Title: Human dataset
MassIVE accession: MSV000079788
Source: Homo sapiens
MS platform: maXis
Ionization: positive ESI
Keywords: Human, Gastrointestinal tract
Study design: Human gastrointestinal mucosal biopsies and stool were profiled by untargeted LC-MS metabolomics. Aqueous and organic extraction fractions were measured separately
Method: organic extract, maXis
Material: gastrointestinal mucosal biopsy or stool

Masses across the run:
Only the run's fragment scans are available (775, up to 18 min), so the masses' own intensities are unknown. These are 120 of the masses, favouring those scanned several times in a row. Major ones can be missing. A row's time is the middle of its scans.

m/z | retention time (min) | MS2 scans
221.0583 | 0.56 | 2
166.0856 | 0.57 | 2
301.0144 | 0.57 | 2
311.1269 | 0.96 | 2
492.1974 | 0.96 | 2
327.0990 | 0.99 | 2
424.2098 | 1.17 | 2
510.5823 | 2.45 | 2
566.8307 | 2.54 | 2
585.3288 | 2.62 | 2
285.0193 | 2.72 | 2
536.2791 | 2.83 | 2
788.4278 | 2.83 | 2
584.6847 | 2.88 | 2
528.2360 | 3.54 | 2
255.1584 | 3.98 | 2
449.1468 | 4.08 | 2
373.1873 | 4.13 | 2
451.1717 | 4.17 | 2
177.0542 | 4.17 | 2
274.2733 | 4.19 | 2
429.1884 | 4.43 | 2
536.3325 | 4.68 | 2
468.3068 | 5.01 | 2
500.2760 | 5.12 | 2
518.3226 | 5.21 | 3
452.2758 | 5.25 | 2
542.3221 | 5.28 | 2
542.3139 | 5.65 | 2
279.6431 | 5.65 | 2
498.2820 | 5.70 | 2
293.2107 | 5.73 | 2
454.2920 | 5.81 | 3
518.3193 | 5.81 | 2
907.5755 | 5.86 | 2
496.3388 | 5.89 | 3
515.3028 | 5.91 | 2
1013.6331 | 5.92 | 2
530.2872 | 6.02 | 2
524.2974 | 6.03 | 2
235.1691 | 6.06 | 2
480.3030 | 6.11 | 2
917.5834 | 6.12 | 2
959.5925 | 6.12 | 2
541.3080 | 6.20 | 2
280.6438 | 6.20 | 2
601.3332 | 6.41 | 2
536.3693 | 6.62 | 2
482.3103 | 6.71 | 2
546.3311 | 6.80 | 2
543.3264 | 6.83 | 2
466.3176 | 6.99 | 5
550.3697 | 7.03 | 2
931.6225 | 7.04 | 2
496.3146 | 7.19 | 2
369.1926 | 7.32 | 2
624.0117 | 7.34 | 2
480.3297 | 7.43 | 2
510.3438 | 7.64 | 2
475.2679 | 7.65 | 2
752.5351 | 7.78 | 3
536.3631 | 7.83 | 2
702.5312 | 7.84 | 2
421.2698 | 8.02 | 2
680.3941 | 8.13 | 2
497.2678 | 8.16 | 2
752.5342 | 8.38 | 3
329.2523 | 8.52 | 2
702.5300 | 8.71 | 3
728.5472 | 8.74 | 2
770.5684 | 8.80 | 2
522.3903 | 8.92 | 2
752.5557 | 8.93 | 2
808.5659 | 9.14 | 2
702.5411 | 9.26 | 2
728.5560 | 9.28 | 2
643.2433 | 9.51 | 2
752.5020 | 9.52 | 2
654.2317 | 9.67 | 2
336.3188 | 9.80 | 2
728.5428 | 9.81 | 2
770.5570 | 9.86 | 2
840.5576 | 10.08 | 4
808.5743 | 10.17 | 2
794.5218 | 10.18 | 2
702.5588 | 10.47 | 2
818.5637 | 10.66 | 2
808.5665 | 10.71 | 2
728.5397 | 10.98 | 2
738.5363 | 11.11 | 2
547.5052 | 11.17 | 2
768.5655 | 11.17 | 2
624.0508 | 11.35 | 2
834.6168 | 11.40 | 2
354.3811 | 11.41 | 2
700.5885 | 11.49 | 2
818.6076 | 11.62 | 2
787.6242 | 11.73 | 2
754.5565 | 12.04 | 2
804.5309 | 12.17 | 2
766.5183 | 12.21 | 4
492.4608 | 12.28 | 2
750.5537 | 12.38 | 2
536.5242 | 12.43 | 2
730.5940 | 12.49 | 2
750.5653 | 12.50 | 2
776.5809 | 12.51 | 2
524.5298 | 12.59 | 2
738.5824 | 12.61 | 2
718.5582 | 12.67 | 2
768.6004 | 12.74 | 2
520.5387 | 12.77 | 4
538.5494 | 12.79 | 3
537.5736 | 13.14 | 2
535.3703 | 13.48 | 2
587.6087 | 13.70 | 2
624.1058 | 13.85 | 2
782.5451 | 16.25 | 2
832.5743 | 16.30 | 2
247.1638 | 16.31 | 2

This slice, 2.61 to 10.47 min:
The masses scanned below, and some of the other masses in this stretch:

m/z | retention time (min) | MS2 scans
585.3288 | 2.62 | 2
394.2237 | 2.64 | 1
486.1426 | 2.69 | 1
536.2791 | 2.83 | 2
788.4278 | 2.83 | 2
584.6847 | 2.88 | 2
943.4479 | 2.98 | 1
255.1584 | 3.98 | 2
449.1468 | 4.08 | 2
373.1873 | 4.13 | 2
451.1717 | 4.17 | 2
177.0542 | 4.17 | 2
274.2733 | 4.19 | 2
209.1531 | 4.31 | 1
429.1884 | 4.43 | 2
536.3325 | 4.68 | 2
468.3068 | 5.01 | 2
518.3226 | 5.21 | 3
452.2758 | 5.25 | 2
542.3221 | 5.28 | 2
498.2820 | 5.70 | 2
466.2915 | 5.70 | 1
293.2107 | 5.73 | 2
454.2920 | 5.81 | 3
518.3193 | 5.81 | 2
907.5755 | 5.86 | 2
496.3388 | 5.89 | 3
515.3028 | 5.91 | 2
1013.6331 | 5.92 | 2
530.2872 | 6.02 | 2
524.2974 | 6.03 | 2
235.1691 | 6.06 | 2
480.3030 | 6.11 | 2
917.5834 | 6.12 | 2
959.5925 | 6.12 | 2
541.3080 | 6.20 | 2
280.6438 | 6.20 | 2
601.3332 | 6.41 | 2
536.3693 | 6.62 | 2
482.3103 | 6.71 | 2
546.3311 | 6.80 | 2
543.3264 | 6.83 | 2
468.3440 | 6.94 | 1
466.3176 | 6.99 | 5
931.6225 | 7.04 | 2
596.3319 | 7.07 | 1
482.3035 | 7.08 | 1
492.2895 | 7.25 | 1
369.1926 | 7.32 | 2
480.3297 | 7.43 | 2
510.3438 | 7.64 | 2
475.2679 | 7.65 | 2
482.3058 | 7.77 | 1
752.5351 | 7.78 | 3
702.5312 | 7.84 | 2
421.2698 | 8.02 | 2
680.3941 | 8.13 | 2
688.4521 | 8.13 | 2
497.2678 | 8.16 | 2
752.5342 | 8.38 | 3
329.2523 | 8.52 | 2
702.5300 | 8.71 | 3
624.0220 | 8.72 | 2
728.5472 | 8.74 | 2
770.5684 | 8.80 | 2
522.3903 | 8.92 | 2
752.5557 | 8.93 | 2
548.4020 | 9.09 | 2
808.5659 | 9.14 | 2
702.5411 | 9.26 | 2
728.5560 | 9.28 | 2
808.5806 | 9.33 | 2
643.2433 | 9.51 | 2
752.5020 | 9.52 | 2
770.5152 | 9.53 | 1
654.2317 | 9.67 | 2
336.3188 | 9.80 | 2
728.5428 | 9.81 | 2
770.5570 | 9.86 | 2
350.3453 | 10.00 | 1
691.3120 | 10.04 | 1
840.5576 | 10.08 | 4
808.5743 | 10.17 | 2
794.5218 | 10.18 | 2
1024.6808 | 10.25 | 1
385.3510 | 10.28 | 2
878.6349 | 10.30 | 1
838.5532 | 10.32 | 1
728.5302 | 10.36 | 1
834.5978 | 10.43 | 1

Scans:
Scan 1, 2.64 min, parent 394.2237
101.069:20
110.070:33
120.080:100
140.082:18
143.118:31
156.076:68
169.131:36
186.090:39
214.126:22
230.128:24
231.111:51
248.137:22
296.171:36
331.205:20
Fragments with one fitting formula: 143.118 C7H15N2O+. No formula scored well. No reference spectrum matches.

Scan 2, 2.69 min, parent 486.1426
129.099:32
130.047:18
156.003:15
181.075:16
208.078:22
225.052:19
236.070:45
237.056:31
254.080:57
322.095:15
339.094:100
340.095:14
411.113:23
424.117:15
Neutral losses: C2H5NO2 to 411.113. No formula scored well. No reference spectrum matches.

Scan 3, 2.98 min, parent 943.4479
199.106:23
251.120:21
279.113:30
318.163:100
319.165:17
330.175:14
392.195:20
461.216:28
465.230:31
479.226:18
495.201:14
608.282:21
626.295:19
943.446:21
Tentative composition C45H67N8O12S+.

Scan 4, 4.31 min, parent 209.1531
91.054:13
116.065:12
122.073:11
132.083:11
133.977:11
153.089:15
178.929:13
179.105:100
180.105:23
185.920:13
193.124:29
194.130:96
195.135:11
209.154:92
Composition C13H21O2+; not identified further.
Peak assignments: m/z 91.054 C7H7+ (C6H14O2 lost) | m/z 179.105 C11H15O2+ (C2H6 lost) | m/z 209.154 C13H21O2+ precursor

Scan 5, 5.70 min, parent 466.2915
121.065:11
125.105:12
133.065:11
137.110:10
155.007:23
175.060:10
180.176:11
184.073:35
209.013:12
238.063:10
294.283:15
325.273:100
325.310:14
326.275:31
Composition C22H45NO7P+; not identified further. Class: Glycerophospholipids.
Peak assignments: m/z 121.065 C8H9O+ | m/z 133.065 C9H9O+ | m/z 180.176 C12H22N+ | m/z 325.273 C20H37O3+ (C2H8NO4P lost) | m/z 325.310 C21H41O2+ (CH4NO5P lost)

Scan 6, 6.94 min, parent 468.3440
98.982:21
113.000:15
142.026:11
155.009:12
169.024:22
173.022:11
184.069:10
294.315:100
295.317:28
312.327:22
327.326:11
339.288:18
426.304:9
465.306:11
Composition C23H51NO6P+; not identified further.
Peak assignments: m/z 113.000 CH6O4P+ | m/z 142.026 C2H9NO4P+ | m/z 155.009 C3H8O5P+ | m/z 294.315 C20H40N+ | m/z 312.327 C20H42NO+ (C3H9O5P lost) | m/z 327.326 C21H43O2+ (C2H8NO4P lost) | m/z 339.288 C21H39O3+

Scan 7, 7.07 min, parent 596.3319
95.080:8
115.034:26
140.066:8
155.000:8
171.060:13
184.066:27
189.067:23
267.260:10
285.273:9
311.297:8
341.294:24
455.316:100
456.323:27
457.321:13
Lipid: PE 26:6 (C31H50NO8P, [M+H]+). Only the total of carbons and double bonds is known.
Peak assignments: m/z 189.067 C8H14O3P+ | m/z 455.316 C29H43O4+ (C2H8NO4P lost) | m/z 456.323 C25H47NO4P+ (C6H4O4 lost)

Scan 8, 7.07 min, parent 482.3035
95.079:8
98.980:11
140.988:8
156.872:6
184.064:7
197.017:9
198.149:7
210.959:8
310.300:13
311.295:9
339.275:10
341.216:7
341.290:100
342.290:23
Ranked ion formulas (unconfirmed): C23H49NO5PS+ 0.08. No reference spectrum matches.

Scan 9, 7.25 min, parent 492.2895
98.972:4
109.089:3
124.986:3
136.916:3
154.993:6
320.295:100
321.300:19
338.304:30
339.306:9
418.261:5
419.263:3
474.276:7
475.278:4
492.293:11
Ranked ion formulas (unconfirmed): C24H47NO5PS+ 0.11. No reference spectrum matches.

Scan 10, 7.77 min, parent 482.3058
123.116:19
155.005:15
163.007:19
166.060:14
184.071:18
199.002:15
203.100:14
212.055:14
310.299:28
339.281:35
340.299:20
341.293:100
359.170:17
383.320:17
Tentative composition C26H44NO7+. This spectrum alone may not be enough to confirm it.

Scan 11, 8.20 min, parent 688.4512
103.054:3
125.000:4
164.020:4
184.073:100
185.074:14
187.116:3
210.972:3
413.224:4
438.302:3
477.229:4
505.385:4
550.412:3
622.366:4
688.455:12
Likely the lipid PS 30:1 (C36H68NO10P, [M+H-H2O]+).
Peak assignments: m/z 125.000 C2H6O4P+ | m/z 688.455 C36H67NO9P+ precursor

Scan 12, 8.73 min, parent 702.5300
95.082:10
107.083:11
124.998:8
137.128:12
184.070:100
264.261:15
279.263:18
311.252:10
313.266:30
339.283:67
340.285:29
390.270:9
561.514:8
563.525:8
No formula scored well. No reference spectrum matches.

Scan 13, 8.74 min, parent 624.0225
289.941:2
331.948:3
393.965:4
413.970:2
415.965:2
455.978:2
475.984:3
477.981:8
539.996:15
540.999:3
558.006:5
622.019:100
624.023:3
Reads as inorganic or metal-containing ion. A better scan would help confirm this.

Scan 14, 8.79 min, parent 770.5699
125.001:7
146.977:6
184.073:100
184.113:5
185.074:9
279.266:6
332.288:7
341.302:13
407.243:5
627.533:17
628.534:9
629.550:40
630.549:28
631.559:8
Composition C43H81NO8P+; not identified further. Class: Glycerophospholipids. A better scan would help confirm this.
Peak assignments: m/z 125.001 C2H6O4P+ | m/z 184.113 C13H14N+ | m/z 279.266 C19H35O+ | m/z 341.302 C21H41O3+ | m/z 627.533 C41H71O4+ | m/z 629.550 C41H73O4+ (C2H8NO4P lost)

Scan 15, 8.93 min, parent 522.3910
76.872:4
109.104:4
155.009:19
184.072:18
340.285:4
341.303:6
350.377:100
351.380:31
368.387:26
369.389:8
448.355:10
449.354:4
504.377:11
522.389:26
Likely the lipid LPE O-22:1 (C27H56NO6P, [M+H]+). A better scan would help confirm this.
Peak assignments: m/z 155.009 C3H8O5P+ | m/z 341.303 C21H41O3+ (C6H16NO3P lost) | m/z 350.377 C24H48N+ (C3H9O6P lost) | m/z 368.387 C24H50NO+ (C3H7O5P lost) | m/z 448.355 C24H51NO4P+ (C3H6O2 lost) | m/z 504.377 C27H55NO5P+ (H2O lost) | m/z 522.389 C27H57NO6P+ precursor

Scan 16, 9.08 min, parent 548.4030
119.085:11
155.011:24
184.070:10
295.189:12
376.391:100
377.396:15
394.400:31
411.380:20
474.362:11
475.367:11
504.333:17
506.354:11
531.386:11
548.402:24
Likely the lipid LPE O-24:2 (C29H58NO6P, [M+H]+). A better scan would help confirm this.
Peak assignments: m/z 119.085 C9H11+ | m/z 155.011 C3H8O5P+ | m/z 376.391 C26H50N+ (C3H9O6P lost) | m/z 411.380 C26H51O3+ (C3H8NO3P lost) | m/z 548.402 C29H59NO6P+ precursor

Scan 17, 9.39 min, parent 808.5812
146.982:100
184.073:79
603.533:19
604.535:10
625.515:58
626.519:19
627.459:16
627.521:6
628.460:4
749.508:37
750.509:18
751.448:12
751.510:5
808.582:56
Composition C46H83NO8P+; not identified further. Class: Glycerophospholipids. A better scan would help confirm this.
Peak assignments: m/z 603.533 C39H71O4+ | m/z 749.508 C43H74O8P+ (C3H9N lost) | m/z 808.582 C46H83NO8P+ precursor

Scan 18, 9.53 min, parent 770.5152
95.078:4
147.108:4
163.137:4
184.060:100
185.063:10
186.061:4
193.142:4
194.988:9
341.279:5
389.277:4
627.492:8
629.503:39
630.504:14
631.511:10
Tentative composition C38H77NO12P+.
Peak assignments: m/z 186.061 C4H12NO7+ | m/z 193.142 C9H21O4+ | m/z 627.492 C33H72O8P+ (C5H5NO4 lost)

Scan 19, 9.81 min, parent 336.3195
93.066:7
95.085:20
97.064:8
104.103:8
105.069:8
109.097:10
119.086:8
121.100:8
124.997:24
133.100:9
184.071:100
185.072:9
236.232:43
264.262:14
Fragments with one fitting formula: 119.086 C9H11+, 95.085 C7H11+. No formula scored well. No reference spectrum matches.

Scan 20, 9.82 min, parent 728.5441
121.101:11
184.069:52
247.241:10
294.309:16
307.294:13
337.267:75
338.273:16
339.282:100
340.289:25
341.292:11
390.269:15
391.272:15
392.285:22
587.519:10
No formula scored well. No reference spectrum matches.

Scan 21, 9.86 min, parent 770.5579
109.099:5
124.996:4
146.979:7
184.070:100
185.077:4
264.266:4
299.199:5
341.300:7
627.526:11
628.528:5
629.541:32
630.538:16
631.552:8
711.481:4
Tentative composition C41H82NNaO8P+. Another ion of the same compound would help confirm this.
Peak assignments: m/z 185.077 C7H14NaO4+ | m/z 264.266 C16H35NNa+

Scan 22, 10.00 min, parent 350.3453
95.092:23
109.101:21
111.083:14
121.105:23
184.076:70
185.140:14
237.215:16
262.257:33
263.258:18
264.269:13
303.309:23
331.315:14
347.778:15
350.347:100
Fragments with one fitting formula: 109.101 C8H13+. No formula scored well. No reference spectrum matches.

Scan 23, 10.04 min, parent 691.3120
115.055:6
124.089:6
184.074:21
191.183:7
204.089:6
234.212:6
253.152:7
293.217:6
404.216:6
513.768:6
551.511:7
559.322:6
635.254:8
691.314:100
Neutral losses: C4H8 to 635.254. Fragments with one fitting formula: 115.055 C9H7+. No formula scored well. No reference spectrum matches.

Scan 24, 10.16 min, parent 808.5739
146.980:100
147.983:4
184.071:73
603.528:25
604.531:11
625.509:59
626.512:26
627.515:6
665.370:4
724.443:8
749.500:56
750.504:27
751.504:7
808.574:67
Tentative composition C42H83NO11P+. A better scan would help confirm this.
Candidates for C42H82NO11P [M+H]+, with the chance of each: CCCCCCCCCCCCCCCC(=O)OCC(COP(=O)([O-])OCC[N+](C)(C)C)OC(=O)CCCCCCCC1OOC(CCCCCCCC)O1 28% | other 72%
Peak assignments: m/z 749.500 C39H74O11P+ (C3H9N lost) | m/z 808.574 C42H83NO11P+ precursor

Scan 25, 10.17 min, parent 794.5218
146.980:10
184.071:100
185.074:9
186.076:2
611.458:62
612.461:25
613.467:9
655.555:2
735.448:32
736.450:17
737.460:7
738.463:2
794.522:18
Tentative composition C42H78NNaO9P+. A better scan would help confirm this.
Peak assignments: m/z 736.450 C38H68NNaO9P+ (C4H10 lost) | m/z 794.522 C42H78NNaO9P+ precursor

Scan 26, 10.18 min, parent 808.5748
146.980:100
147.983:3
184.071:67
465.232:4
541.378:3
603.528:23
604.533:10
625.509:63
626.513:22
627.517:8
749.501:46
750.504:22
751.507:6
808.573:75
Tentative composition C42H83NO11P+. A better scan would help confirm this.
Candidates for C42H82NO11P [M+H]+, with the chance of each: CCCCCCCCCCCCCCCC(=O)OCC(COP(=O)([O-])OCC[N+](C)(C)C)OC(=O)CCCCCCCC1OOC(CCCCCCCC)O1 28% | other 72%
Peak assignments: m/z 749.501 C39H74O11P+ (C3H9N lost) | m/z 808.573 C42H83NO11P+ precursor

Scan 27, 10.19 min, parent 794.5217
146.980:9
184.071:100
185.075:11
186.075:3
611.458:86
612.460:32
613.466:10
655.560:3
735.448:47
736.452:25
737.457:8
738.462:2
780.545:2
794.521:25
Tentative composition C42H78NNaO9P+. A better scan would help confirm this.
Peak assignments: m/z 736.452 C38H68NNaO9P+ (C4H10 lost) | m/z 794.521 C42H78NNaO9P+ precursor

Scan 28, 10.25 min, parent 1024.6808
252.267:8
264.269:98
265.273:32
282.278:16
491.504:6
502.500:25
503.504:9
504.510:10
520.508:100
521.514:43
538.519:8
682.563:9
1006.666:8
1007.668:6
Composition C52H98NO18+; not identified further. Much of the strong signal is not assigned to this ion.

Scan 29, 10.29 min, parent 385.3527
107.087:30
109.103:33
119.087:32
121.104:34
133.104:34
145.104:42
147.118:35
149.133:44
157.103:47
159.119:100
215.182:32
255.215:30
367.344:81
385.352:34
Neutral losses: H2O to 367.344. Fragments with one fitting formula: 149.133 C11H17+, 107.087 C8H11+. No formula scored well. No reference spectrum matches.

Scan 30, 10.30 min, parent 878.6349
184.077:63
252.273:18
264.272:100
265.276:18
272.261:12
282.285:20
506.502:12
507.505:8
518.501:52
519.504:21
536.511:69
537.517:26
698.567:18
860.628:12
Neutral losses: H2O to 860.628, C6H12O6 to 698.567. No formula scored well. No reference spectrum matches.

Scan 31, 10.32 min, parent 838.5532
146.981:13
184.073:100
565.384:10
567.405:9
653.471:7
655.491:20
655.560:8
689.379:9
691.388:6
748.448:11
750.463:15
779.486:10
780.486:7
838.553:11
Likely the lipid PC 38:6;O2 (C46H80NO10P, [M+H]+).
Peak assignments: m/z 565.384 C29H58O8P+ | m/z 750.463 C41H69NO9P+ (C5H12O lost) | m/z 779.486 C43H72O10P+ (C3H9N lost) | m/z 780.486 C42H71NO10P+ (C4H10 lost) | m/z 838.553 C46H81NO10P+ precursor

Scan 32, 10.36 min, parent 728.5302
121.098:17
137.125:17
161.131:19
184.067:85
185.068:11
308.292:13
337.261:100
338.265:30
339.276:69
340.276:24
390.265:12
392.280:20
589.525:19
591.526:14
No formula scored well. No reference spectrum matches.

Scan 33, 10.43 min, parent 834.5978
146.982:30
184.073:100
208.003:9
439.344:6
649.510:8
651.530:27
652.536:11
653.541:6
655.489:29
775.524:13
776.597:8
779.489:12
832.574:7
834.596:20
Tentatively the lipid PC 40:6 (C48H84NO8P, [M+H]+). A better scan would help confirm this.
Peak assignments: m/z 649.510 C36H74O7P+ (C12H11NO lost) | m/z 775.524 C45H76O8P+ (C3H9N lost) | m/z 834.596 C48H85NO8P+ precursor

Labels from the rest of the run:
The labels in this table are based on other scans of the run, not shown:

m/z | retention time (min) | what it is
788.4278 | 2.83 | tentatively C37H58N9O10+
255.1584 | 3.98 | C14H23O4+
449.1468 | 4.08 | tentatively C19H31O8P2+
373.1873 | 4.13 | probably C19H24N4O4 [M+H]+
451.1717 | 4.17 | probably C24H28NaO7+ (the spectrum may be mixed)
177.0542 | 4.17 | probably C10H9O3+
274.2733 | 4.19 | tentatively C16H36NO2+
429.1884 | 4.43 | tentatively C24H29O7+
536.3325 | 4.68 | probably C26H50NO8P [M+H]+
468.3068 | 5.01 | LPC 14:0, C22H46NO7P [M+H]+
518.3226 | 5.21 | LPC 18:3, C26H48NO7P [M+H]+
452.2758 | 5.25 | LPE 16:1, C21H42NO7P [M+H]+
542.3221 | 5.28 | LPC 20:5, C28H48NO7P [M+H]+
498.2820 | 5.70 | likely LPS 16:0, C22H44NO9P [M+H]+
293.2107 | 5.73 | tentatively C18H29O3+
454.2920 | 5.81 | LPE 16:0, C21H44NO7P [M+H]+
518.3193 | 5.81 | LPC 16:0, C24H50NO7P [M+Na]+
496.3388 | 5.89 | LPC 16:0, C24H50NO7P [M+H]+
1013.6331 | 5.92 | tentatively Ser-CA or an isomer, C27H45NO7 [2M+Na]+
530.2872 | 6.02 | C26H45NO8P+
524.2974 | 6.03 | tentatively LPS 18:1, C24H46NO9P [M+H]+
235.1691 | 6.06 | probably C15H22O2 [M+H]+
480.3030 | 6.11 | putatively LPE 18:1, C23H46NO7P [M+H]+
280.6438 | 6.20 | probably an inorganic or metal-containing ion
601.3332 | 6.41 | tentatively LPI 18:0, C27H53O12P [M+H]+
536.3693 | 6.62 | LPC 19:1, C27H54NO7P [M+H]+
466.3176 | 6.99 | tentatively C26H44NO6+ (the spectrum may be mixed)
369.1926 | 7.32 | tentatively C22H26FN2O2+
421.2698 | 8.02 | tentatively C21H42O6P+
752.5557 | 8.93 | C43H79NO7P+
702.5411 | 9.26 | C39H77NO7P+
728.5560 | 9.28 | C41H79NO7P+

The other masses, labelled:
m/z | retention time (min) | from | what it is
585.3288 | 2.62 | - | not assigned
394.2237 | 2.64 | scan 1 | not assigned
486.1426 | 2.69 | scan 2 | not assigned
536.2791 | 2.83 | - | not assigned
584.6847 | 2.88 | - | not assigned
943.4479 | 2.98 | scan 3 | tentatively C45H67N8O12S+
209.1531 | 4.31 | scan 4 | C13H21O2+
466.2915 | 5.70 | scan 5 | C22H45NO7P+
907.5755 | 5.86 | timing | probably [2M+H]+ of the molecule that gives 454.2920 (LPE 16:0)
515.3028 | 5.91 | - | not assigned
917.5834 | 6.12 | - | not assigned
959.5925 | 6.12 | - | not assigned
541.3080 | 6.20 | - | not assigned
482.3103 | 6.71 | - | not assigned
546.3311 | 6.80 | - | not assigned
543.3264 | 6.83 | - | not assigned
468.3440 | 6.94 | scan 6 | C23H51NO6P+
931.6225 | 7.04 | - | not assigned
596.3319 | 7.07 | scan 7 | PE 26:6, C31H50NO8P [M+H]+
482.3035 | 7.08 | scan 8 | not assigned
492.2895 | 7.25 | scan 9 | not assigned
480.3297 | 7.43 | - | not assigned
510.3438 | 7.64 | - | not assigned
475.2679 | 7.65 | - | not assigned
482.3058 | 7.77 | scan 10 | tentatively C26H44NO7+
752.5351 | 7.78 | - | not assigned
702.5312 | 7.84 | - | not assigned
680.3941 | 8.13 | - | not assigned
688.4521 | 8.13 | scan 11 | likely PS 30:1, C36H68NO10P [M+H-H2O]+
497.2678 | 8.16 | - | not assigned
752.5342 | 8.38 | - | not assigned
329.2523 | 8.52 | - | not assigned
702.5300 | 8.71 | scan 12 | not assigned
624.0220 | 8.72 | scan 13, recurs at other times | probably an inorganic or metal-containing ion (perhaps background, or a peak's tail)
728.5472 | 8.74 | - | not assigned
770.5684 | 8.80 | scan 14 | probably C43H81NO8P+
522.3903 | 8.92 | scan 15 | likely LPE O-22:1, C27H56NO6P [M+H]+
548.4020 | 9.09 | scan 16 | likely LPE O-24:2, C29H58NO6P [M+H]+
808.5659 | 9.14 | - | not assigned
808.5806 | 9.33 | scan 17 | probably C46H83NO8P+
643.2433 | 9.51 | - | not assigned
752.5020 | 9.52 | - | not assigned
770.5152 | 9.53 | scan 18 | tentatively C38H77NO12P+
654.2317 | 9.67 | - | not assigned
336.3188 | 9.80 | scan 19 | not assigned
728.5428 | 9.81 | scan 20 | not assigned
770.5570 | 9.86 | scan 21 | tentatively C41H82NNaO8P+
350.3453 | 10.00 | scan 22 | not assigned
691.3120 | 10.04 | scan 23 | not assigned
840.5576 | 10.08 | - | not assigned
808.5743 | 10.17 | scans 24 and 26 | tentatively C42H83NO11P+
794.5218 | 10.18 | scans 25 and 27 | tentatively C42H78NNaO9P+
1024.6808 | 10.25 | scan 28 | probably C52H98NO18+ (the spectrum may be mixed)
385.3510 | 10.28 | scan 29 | not assigned
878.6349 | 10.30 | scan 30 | not assigned
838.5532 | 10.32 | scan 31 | likely PC 38:6;O2, C46H80NO10P [M+H]+
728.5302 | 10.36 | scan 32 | not assigned
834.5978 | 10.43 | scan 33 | tentatively PC 40:6, C48H84NO8P [M+H]+

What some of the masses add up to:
- At 5.81 min, 2 masses probably come from one molecule, LPE 16:0 (C21H44NO7P): 454.2920 [M+H]+ and 907.5755 [2M+H]+.